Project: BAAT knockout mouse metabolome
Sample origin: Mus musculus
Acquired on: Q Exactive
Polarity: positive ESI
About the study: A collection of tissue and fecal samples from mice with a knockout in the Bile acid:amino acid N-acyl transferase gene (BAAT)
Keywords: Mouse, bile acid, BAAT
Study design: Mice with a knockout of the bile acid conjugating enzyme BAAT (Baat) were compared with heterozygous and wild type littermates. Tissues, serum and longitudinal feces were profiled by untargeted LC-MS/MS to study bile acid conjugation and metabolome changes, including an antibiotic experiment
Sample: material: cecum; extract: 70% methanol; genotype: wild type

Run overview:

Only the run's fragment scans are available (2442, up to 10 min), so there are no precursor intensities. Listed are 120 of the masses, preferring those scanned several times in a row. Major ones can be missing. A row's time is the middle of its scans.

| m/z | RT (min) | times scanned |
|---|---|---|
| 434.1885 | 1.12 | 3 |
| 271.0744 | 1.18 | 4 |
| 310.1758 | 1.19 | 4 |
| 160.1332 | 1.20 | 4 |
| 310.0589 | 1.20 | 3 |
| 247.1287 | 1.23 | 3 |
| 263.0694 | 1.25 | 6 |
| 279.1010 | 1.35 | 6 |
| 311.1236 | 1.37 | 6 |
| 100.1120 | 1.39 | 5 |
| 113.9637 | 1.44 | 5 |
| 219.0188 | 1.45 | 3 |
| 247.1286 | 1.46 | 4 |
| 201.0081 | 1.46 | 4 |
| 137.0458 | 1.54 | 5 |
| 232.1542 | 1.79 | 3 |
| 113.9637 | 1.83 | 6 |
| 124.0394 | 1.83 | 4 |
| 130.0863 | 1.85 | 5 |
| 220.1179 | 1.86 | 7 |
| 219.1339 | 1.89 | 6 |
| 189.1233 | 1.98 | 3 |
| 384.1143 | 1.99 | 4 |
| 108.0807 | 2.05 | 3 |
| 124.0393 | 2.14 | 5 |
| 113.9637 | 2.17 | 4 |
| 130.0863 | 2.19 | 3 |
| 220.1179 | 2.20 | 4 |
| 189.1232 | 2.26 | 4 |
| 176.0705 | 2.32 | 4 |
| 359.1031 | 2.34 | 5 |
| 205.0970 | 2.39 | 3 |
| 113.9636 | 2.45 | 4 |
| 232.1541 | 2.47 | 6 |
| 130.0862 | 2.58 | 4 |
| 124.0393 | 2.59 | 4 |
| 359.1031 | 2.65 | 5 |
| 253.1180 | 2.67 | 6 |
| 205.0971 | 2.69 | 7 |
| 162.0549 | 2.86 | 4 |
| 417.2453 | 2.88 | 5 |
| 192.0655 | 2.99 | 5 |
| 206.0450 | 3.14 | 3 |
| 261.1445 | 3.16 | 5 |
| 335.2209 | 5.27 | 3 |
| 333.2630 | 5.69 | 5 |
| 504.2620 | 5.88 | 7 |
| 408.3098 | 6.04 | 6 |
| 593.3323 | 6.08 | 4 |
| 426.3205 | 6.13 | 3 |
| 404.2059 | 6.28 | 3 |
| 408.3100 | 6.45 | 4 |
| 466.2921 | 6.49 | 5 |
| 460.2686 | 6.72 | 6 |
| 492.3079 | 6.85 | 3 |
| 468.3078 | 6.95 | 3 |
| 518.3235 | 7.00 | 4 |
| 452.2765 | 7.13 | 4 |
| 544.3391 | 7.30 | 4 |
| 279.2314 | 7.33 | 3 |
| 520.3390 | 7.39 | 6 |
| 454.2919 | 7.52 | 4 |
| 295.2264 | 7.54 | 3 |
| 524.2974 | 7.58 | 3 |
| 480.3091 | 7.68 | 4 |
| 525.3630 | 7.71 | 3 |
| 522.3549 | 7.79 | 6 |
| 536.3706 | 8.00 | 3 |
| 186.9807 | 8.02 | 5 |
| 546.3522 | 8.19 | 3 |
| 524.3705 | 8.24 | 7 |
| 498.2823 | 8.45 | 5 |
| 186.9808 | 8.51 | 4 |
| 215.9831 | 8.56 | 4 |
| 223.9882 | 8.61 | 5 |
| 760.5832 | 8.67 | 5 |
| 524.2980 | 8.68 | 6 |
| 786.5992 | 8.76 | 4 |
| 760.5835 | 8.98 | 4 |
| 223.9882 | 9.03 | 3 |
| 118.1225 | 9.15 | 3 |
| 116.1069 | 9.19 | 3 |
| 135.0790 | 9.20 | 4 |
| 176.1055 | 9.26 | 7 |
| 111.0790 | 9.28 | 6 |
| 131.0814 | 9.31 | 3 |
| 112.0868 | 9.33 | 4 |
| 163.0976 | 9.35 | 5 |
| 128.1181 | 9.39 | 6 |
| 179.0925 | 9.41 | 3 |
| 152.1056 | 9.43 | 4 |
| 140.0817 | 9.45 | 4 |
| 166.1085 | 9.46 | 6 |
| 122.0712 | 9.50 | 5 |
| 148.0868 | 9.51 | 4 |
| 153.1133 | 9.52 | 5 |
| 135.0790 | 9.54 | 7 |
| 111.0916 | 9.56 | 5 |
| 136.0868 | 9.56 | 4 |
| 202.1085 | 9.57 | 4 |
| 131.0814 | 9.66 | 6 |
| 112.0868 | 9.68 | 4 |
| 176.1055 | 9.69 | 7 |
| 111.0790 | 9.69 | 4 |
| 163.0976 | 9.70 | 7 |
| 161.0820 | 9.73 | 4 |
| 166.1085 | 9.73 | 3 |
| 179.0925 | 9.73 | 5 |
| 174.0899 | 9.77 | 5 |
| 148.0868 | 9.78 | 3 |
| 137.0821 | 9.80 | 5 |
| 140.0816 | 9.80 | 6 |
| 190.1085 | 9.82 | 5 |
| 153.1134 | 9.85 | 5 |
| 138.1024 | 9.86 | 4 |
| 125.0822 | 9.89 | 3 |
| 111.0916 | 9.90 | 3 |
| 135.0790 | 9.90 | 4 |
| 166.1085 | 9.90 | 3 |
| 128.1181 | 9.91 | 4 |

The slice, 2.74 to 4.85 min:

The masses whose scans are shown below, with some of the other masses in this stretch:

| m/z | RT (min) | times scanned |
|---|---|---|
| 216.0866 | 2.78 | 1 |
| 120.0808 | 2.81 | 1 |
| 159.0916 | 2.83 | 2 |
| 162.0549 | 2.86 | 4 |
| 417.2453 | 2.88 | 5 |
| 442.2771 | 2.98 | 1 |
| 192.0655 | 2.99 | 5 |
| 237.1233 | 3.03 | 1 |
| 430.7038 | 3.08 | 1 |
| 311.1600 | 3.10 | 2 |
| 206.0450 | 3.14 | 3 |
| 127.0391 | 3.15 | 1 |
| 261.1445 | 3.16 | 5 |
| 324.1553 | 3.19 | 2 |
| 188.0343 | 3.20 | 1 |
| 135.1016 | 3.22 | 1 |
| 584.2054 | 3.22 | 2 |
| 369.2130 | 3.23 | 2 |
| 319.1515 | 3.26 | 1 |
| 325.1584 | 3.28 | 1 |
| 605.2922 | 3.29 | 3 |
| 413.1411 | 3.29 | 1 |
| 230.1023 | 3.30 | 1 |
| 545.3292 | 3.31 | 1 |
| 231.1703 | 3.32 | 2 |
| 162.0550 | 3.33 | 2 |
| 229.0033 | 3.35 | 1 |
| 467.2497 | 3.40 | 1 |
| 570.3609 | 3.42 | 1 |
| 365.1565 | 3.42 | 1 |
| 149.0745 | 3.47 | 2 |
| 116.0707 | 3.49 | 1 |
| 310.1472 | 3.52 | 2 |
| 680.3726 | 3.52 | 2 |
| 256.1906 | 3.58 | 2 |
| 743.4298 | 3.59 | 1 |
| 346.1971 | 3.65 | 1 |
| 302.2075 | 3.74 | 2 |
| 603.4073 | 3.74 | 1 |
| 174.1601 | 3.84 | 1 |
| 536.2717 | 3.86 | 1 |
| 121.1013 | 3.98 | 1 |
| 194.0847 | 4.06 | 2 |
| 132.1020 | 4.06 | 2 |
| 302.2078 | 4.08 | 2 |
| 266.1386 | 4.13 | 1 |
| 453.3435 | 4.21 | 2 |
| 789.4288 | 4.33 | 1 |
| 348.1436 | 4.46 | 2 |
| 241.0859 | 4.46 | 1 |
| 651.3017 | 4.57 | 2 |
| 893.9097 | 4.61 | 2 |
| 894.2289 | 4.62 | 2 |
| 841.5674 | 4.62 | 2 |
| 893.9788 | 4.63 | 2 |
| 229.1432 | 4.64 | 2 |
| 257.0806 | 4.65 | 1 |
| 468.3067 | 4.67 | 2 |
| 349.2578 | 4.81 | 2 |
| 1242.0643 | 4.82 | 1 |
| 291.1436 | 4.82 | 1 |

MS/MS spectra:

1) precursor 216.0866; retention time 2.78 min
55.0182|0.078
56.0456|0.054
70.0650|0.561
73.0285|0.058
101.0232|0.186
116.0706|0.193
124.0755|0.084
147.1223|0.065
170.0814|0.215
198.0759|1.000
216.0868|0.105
[M+H]+ of C9H13NO5, probably Succinyl-L-proline, O=C(O)CCC(=O)N1CCCC1C(=O)O. Confidence 0.78.
Assigned peaks: 216.0868 C9H14NO5+ precursor; 198.0759 C9H12NO4+ (loss of H2O); 170.0814 C8H12NO3+ (loss of CH2O2); 124.0755 C7H10NO+ (loss of C2H4O4); 116.0706 C5H10NO2+ (*N1CCCC1C(=O)O); 101.0232 C4H5O3+ (*C(=O)CCC(=O)O); 73.0285 C3H5O2+; 70.0650 C4H8N+ pyrrolinium (proline/pyrrolidine immonium); 55.0182 C3H3O+
Possible structures for C9H13NO5 [M+H]+ (probability): Succinyl-L-proline, O=C(O)CCC(=O)N1CCCC1C(=O)O: 0.78; other: 0.22

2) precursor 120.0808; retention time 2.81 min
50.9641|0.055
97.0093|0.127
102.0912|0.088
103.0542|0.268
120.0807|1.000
Ion formula C8H10N+; adduct and structure open. Possibly formed in the source.

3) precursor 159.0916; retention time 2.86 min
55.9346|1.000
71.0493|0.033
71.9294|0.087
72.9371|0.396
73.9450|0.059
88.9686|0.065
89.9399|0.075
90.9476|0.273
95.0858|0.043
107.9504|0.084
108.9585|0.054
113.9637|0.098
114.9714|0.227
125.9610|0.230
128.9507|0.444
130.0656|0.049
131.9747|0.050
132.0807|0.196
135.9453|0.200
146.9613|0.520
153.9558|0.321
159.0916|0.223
Reads as inorganic or metal-containing ion. Confidence 0.80.

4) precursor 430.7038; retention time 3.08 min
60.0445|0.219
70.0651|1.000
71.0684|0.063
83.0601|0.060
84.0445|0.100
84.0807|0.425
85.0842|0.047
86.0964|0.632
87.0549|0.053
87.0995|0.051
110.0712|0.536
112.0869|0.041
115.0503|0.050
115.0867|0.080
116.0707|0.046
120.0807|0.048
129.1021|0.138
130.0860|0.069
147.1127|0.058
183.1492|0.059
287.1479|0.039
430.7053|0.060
Small ions: 147.1127 C6H15N2O2+, 130.0860 C6H12NO2+, 129.1021 C6H13N2O+, 115.0867 C5H11N2O+, 110.0712 C5H8N3+, 87.0549 C3H7N2O+, 86.0964 C5H12N+, 84.0807 C5H10N+, 84.0445 C4H6NO+, 83.0601 C4H7N2+, 70.0651 C4H8N+, 60.0445 C2H6NO+. Often a marker: 110.0712 (histidine immonium), 86.0964 (leucine or isoleucine immonium), 84.0807 (lysine or pipecolate immonium); isomers are possible. No confident formula. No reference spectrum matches.

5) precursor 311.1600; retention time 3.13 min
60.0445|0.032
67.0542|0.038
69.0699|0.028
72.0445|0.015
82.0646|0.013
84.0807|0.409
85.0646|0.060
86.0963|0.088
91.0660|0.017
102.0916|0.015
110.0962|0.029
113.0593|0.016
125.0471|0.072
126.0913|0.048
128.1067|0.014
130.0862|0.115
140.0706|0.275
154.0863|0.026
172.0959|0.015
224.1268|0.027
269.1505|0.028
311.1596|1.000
Likely formula C15H22N2O5 ([M+H]+, ion C15H23N2O5+). Confidence 0.87.
Assigned peaks: 311.1596 C15H23N2O5+ precursor; 154.0863 C8H12NO2+; 140.0706 C7H10NO2+; 130.0862 C6H12NO2+; 126.0913 C7H12NO+; 125.0471 C6H7NO2+•; 110.0962 C7H12N+; 86.0963 C5H12N+; 85.0646 C5H9O+; 84.0807 C5H10N+; 69.0699 C5H9+; 67.0542 C5H7+; 60.0445 C2H6NO+

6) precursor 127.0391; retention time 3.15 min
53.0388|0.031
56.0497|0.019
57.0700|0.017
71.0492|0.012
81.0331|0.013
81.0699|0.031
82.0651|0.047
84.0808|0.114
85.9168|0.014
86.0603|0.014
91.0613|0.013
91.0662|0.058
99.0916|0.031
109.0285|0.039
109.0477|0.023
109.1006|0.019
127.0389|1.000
Neutral losses: H2O to 109.0285, HCl to 91.0613, CH2O2 to 81.0331, C2H2O3 to 53.0388. Small ions: 109.0285 C6H5O2+, 81.0331 C5H5O+, 71.0492 C4H7O+, 53.0388 C4H5+. No confident formula. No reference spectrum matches.

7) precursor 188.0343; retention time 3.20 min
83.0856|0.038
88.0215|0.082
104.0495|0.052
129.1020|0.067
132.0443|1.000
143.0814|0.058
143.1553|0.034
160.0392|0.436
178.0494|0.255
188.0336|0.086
Reads as calcium adduct ion (CaC4H10N3O3+). Confidence 0.70.

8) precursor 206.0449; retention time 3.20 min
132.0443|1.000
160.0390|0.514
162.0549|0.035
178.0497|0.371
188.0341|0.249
[M+H]+ of C10H7NO4; best candidate, uncertain: xanthurenic acid, O=C(O)c1cc(O)c2cccc(O)c2n1. Confidence 0.64.
Assigned peaks: 188.0341 C10H6NO3+ (loss of H2O); 178.0497 C9H8NO3+ (loss of CO); 160.0390 C9H6NO2+ (loss of CH2O2); 132.0443 C8H6NO+ (loss of C2H2O3)
Possible structures for C10H7NO4 [M+H]+ (probability): xanthurenic acid, O=C(O)c1cc(O)c2cccc(O)c2n1: 0.64; other: 0.36

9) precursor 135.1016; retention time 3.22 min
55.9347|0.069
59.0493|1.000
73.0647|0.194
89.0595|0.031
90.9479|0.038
[M+H]+ of C6H14O3, probably Diglyme, COCCOCCOC. Confidence 0.73.
Assigned peaks: 73.0647 C4H9O+ (loss of C2H6O2); 59.0493 C3H7O+ (loss of C3H8O2)
Possible structures for C6H14O3 [M+H]+ (probability): Diglyme, COCCOCCOC: 0.73; other: 0.27

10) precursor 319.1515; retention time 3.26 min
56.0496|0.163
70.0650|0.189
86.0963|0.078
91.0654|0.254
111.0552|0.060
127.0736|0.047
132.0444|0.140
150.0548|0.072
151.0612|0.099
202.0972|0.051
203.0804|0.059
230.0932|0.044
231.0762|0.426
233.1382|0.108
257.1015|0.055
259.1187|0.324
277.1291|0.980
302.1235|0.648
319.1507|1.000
Ion formula probably C14H19N6O3+. This scan alone may not settle the call. Confidence 0.75.
Assigned peaks: 319.1507 C14H19N6O3+ precursor; 302.1235 C14H16N5O3+ (loss of NH3); 277.1291 C13H17N4O3+ (loss of CH2N2); 259.1187 C13H15N4O2+ (loss of CH4N2O); 231.0762 C12H11N2O3+ (loss of C2H8N4); 203.0804 C11H11N2O2+; 202.0972 C11H12N3O+; 151.0612 C6H7N4O+; 150.0548 C8H8NO2+; 132.0444 C8H6NO+; 111.0552 C5H7N2O+; 86.0963 C5H12N+; 70.0650 C4H8N+; 56.0496 C3H6N+

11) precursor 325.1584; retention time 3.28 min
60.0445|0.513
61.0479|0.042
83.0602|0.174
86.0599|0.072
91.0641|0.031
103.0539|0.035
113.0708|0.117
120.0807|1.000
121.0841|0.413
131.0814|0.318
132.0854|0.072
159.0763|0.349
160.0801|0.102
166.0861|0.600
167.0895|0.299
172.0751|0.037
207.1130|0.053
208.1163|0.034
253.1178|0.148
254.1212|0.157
Small ions: 159.0763 C6H11N2O3+, 131.0814 C5H11N2O2+, 120.0807 C8H10N+, 113.0708 C5H9N2O+, 86.0599 C4H8NO+, 83.0602 C4H7N2+, 60.0445 C2H6NO+. Often a marker: 120.0807 (phenylalanine immonium); isomers are possible. No confident formula. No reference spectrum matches.

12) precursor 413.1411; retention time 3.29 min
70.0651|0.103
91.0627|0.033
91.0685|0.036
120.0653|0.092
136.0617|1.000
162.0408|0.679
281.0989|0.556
[M+H]+ of C15H20N6O8, probably N6-Threonylcarbamoyladenosine, CC(O)C(NC(=O)Nc1ncnc2c1ncn2C1OC(CO)C(O)C1O)C(=O)O. Confidence 0.75.
Assigned peaks: 281.0989 C10H13N6O4+ (*n1cnc2c(NC(=O)NC(C(=O)O)C(C)O)ncnc21); 162.0408 C6H4N5O+; 136.0617 C5H6N5+ protonated adenine; 120.0653 C4H10NO3+ (*NC(C(=O)O)C(C)O); 70.0651 C4H8N+
Possible structures for C15H20N6O8 [M+H]+ (probability): N6-Threonylcarbamoyladenosine, CC(O)C(NC(=O)Nc1ncnc2c1ncn2C1OC(CO)C(O)C1O)C(=O)O: 0.75; other: 0.25

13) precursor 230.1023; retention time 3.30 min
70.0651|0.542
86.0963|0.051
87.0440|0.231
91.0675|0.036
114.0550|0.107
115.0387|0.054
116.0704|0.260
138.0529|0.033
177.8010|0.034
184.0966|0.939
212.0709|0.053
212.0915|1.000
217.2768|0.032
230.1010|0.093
[M+H]+ of C10H15NO5, probably 1-(4-carboxybutanoyl)pyrrolidine-2-carboxylic acid, O=C(O)CCCC(=O)N1CCCC1C(=O)O. Confidence 0.71.
Assigned peaks: 230.1010 C10H16NO5+ precursor; 212.0915 C10H14NO4+ (loss of H2O); 184.0966 C9H14NO3+ (loss of CH2O2); 116.0704 C5H10NO2+ (*N1CCCC1C(=O)O); 115.0387 C5H7O3+ (*C(=O)CCCC(=O)O); 114.0550 C5H8NO2+ (*N1CCCC1C(=O)O); 87.0440 C4H7O2+ (*CCCC(=O)O); 86.0963 C5H12N+; 70.0651 C4H8N+ pyrrolinium (proline/pyrrolidine immonium)
Possible structures for C10H15NO5 [M+H]+ (probability): 1-(4-carboxybutanoyl)pyrrolidine-2-carboxylic acid, O=C(O)CCCC(=O)N1CCCC1C(=O)O: 0.71; 1-[(3R)-3-carboxybutanoyl]pyrrolidine-2-carboxylic acid, CC(CC(=O)N1CCCC1C(=O)O)C(=O)O: 0.03; other: 0.26

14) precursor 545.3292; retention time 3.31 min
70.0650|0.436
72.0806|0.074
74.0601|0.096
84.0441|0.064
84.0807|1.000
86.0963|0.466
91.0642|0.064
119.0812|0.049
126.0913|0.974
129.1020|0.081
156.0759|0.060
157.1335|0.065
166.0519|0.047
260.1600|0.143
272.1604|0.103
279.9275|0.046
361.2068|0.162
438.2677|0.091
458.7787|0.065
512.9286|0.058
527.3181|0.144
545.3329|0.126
Ion formula probably C24H45N6O8+. Confidence 0.62.
Assigned peaks: 545.3329 C24H45N6O8+ precursor; 527.3181 C24H43N6O7+ (loss of H2O); 361.2068 C15H29N4O6+; 272.1604 C12H22N3O4+; 260.1600 C11H22N3O4+; 157.1335 C8H17N2O+; 156.0759 C6H10N3O2+; 129.1020 C6H13N2O+; 126.0913 C7H12NO+; 119.0812 C4H11N2O2+; 86.0963 C5H12N+; 84.0807 C5H10N+; 84.0441 C4H6NO+; 74.0601 C3H8NO+; 72.0806 C4H10N+; 70.0650 C4H8N+

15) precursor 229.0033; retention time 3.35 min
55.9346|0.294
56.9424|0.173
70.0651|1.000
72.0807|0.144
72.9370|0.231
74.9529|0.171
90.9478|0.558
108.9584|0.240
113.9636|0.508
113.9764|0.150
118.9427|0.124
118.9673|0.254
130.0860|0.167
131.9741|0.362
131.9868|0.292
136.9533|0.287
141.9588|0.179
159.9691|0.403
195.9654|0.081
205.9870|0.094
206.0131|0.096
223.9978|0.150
Reads as inorganic or metal-containing ion. Confidence 0.80.

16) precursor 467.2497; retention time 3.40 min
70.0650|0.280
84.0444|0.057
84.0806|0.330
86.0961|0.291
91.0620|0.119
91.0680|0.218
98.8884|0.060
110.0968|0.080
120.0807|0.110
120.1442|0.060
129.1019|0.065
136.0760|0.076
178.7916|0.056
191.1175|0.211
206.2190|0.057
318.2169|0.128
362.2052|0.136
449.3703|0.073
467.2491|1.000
Likely formula C22H34N4O7 ([M+H]+, ion C22H35N4O7+). This scan alone may not settle the call. Confidence 0.71.
Assigned peaks: 467.2491 C22H35N4O7+ precursor; 318.2169 C18H28N3O2+; 191.1175 C11H15N2O+; 136.0760 C8H10NO+; 129.1019 C6H13N2O+; 120.0807 C8H10N+; 110.0968 C7H12N+; 86.0961 C5H12N+; 84.0806 C5H10N+; 84.0444 C4H6NO+; 70.0650 C4H8N+

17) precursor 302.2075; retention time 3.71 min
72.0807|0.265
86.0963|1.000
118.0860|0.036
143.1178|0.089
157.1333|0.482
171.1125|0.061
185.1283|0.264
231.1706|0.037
[M+H]+ of C14H27N3O4; a weak lead is Ala-Ile-Val, CCC(C)C(NC(=O)C(C)N)C(=O)NC(C(=O)O)C(C)C or something close to it. Confidence 0.58.
Assigned peaks: 185.1283 C9H17N2O2+; 171.1125 C8H15N2O2+; 157.1333 C8H17N2O+; 143.1178 C7H15N2O+; 86.0963 C5H12N+; 72.0807 C4H10N+

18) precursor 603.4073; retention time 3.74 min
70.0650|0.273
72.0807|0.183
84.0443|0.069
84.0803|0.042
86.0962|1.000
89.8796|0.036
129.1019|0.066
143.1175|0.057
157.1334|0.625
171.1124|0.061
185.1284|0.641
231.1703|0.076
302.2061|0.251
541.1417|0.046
Elutes with scan 17, and the two masses fit one molecule, C14H27N3O4, as [M+H]+ there and [2M+H]+ here. That would make the ion C28H55N6O8+.
Assigned peaks: 231.1703 C11H23N2O3+; 185.1284 C9H17N2O2+; 171.1124 C8H15N2O2+; 157.1334 C8H17N2O+; 143.1175 C7H15N2O+; 129.1019 C6H13N2O+; 86.0962 C5H12N+; 84.0803 C5H10N+; 84.0443 C4H6NO+; 72.0807 C4H10N+; 70.0650 C4H8N+
Possible structures for C14H27N3O4 [2M+H]+ (probability): Ala-Leu-Val, CC(C)CC(NC(=O)C(C)N)C(=O)NC(C(=O)O)C(C)C: 0.15; other: 0.85

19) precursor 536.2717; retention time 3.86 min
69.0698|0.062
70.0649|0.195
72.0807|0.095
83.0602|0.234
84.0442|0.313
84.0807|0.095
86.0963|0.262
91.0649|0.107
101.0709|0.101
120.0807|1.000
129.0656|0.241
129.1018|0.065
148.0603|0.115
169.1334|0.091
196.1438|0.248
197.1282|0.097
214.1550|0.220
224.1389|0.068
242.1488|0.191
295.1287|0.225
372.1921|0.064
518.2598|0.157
Likely formula C25H37N5O8 ([M+H]+, ion C25H38N5O8+). Confidence 0.99.
Assigned peaks: 518.2598 C25H36N5O7+ (loss of H2O); 372.1921 C20H26N3O4+; 295.1287 C14H19N2O5+; 242.1488 C11H20N3O3+; 224.1389 C11H18N3O2+; 214.1550 C10H20N3O2+; 197.1282 C10H17N2O2+; 196.1438 C10H18N3O+; 169.1334 C9H17N2O+; 148.0603 C5H10NO4+; 129.1018 C6H13N2O+; 129.0656 C5H9N2O2+; 120.0807 C8H10N+; 101.0709 C4H9N2O+; 86.0963 C5H12N+; 84.0807 C5H10N+; 84.0442 C4H6NO+; 83.0602 C4H7N2+; 72.0807 C4H10N+; 70.0649 C4H8N+; 69.0698 C5H9+
Possible structures for C25H37N5O8 [M+H]+ (probability): CCC(C)C(NC(=O)C(N)CCC(N)=O)C(=O)NC(Cc1ccccc1)C(=O)NC(CCC(=O)O)C(=O)O (in silico): 0.20; other: 0.80

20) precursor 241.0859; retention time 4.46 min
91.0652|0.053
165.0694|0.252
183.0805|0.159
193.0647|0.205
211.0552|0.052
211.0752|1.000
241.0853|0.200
Ion formula C15H13O3+; adduct and structure open. Confidence 0.99.
Assigned peaks: 241.0853 C15H13O3+ precursor; 211.0752 C14H11O2+ (loss of CH2O); 193.0647 C14H9O+ (loss of CH4O2); 183.0805 C13H11O+ (loss of C2H2O2); 165.0694 C13H9+ (loss of C2H4O3)
Possible structures for C15H12O3 [M+H]+ (probability): 4-[(E)-2-(1,3-benzodioxol-5-yl)ethenyl]phenol, Oc1ccc(C=Cc2ccc3c(c2)OCO3)cc1: 0.11; other: 0.89

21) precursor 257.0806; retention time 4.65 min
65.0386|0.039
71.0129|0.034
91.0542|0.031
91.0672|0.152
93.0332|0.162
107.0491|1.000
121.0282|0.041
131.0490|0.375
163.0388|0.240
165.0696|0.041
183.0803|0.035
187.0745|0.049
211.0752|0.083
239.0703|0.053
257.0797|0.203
Likely formula C15H12O4 ([M+H]+, ion C15H13O4+). Confidence 0.85.
Assigned peaks: 257.0797 C15H13O4+ precursor; 239.0703 C15H11O3+ (loss of H2O); 211.0752 C14H11O2+ (loss of CH2O2); 187.0745 C12H11O2+ (loss of C3H2O2); 165.0696 C13H9+ (loss of C2H4O4); 163.0388 C9H7O3+ (loss of C6H6O); 131.0490 C9H7O+; 121.0282 C7H5O2+; 107.0491 C7H7O+; 93.0332 C6H5O+
Possible structures for C15H12O4 [M+H]+ (probability): 2-(4-hydroxyphenyl)-2H-chromene-5,7-diol, Oc1ccc(C2C=Cc3c(O)cc(O)cc3O2)cc1 (in silico): 0.06; 3-(4-hydroxyphenyl)-4H-chromene-5,7-diol, Oc1ccc(C2=COc3cc(O)cc(O)c3C2)cc1: 0.04; other: 0.90

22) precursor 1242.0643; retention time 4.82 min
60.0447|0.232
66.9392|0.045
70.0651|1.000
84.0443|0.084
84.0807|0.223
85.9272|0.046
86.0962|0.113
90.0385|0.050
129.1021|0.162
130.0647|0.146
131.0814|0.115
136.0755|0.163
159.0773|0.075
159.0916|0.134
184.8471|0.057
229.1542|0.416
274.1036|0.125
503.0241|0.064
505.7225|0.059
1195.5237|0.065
Small ions: 159.0916 C10H11N2+, 136.0755 C8H10NO+, 131.0814 C5H11N2O2+, 130.0647 C9H8N+, 129.1021 C6H13N2O+, 86.0962 C5H12N+, 84.0807 C5H10N+, 84.0443 C4H6NO+, 70.0651 C4H8N+, 60.0447 C2H6NO+. Often a marker: 136.0755 (tyrosine immonium), 84.0807 (lysine or pipecolate immonium), 70.0651 (proline immonium); isomers are possible. No confident formula. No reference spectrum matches.

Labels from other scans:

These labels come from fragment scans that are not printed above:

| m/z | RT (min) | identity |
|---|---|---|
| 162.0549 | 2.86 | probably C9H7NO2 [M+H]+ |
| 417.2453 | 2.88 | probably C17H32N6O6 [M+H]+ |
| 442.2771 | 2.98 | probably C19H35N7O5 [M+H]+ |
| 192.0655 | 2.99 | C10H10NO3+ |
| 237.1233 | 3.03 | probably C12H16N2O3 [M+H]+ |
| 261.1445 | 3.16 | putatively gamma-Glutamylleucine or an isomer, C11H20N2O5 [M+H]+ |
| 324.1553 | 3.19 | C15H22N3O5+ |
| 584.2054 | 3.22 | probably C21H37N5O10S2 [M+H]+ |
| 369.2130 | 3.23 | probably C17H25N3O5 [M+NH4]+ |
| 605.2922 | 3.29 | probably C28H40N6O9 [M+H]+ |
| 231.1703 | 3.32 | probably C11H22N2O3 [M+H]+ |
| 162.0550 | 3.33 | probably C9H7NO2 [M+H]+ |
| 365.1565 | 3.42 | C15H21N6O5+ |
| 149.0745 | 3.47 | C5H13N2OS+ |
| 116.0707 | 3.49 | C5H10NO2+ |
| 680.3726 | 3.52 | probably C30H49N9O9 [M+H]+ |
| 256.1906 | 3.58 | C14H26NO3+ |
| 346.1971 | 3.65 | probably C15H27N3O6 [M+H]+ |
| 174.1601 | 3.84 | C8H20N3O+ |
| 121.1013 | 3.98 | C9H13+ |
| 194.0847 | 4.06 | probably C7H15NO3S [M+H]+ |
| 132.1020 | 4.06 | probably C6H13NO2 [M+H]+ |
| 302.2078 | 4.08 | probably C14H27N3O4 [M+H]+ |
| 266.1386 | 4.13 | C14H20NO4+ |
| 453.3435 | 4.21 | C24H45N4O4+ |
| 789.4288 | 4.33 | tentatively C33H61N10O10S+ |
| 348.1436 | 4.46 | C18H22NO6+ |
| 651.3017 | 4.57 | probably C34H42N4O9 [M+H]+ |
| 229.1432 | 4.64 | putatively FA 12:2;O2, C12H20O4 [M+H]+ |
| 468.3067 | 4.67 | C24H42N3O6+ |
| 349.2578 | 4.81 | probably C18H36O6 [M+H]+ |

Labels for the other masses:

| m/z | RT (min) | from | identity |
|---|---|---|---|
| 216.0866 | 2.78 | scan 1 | likely Succinyl-L-proline, C9H13NO5 [M+H]+ |
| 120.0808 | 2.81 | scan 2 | probably C8H10N+ |
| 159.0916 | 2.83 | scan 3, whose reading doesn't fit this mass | unknown |
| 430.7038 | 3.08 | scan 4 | unknown |
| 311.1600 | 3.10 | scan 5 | probably C15H22N2O5 [M+H]+ |
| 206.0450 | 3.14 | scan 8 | tentatively xanthurenic acid, C10H7NO4 [M+H]+ |
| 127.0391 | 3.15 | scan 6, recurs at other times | unknown (perhaps background, or a peak's tail) |
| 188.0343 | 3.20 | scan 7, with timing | probably [M+H-H2O]+ of the molecule that gives 206.0450 (tentatively xanthurenic acid) |
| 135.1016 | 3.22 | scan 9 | likely Diglyme, C6H14O3 [M+H]+, usually a lab contaminant |
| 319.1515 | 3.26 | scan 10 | tentatively C14H19N6O3+ |
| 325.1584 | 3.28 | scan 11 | unknown |
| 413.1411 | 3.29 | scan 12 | likely N6-Threonylcarbamoyladenosine, C15H20N6O8 [M+H]+ |
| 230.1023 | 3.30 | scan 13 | likely 1-(4-carboxybutanoyl)pyrrolidine-2-carboxylic acid, C10H15NO5 [M+H]+ |
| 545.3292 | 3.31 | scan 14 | tentatively C24H45N6O8+ |
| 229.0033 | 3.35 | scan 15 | probably an inorganic or metal-containing ion |
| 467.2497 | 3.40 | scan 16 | probably C22H34N4O7 [M+H]+ |
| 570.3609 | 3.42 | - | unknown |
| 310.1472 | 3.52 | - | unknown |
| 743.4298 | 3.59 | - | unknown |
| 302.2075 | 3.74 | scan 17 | tentatively Ala-Ile-Val or an isomer, C14H27N3O4 [M+H]+ |
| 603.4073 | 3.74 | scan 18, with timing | probably [2M+H]+ of the molecule that gives 302.2075 (tentatively Ala-Ile-Val or an isomer) |
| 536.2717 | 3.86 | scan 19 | probably C25H37N5O8 [M+H]+ |
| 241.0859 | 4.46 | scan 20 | C15H13O3+ |
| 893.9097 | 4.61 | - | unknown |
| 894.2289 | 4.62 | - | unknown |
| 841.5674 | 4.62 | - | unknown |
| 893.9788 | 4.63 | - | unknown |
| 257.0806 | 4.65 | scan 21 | probably C15H12O4 [M+H]+ |
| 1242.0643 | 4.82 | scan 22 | unknown |
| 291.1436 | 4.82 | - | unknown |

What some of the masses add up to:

- At 3.14 min, 2 masses probably come from one molecule, tentatively xanthurenic acid (C10H7NO4): 206.0450 [M+H]+ and 188.0343 [M+H-H2O]+.
- At 3.74 min, 2 masses probably come from one molecule, tentatively Ala-Ile-Val or an isomer (C14H27N3O4): 302.2075 [M+H]+ and 603.4073 [2M+H]+.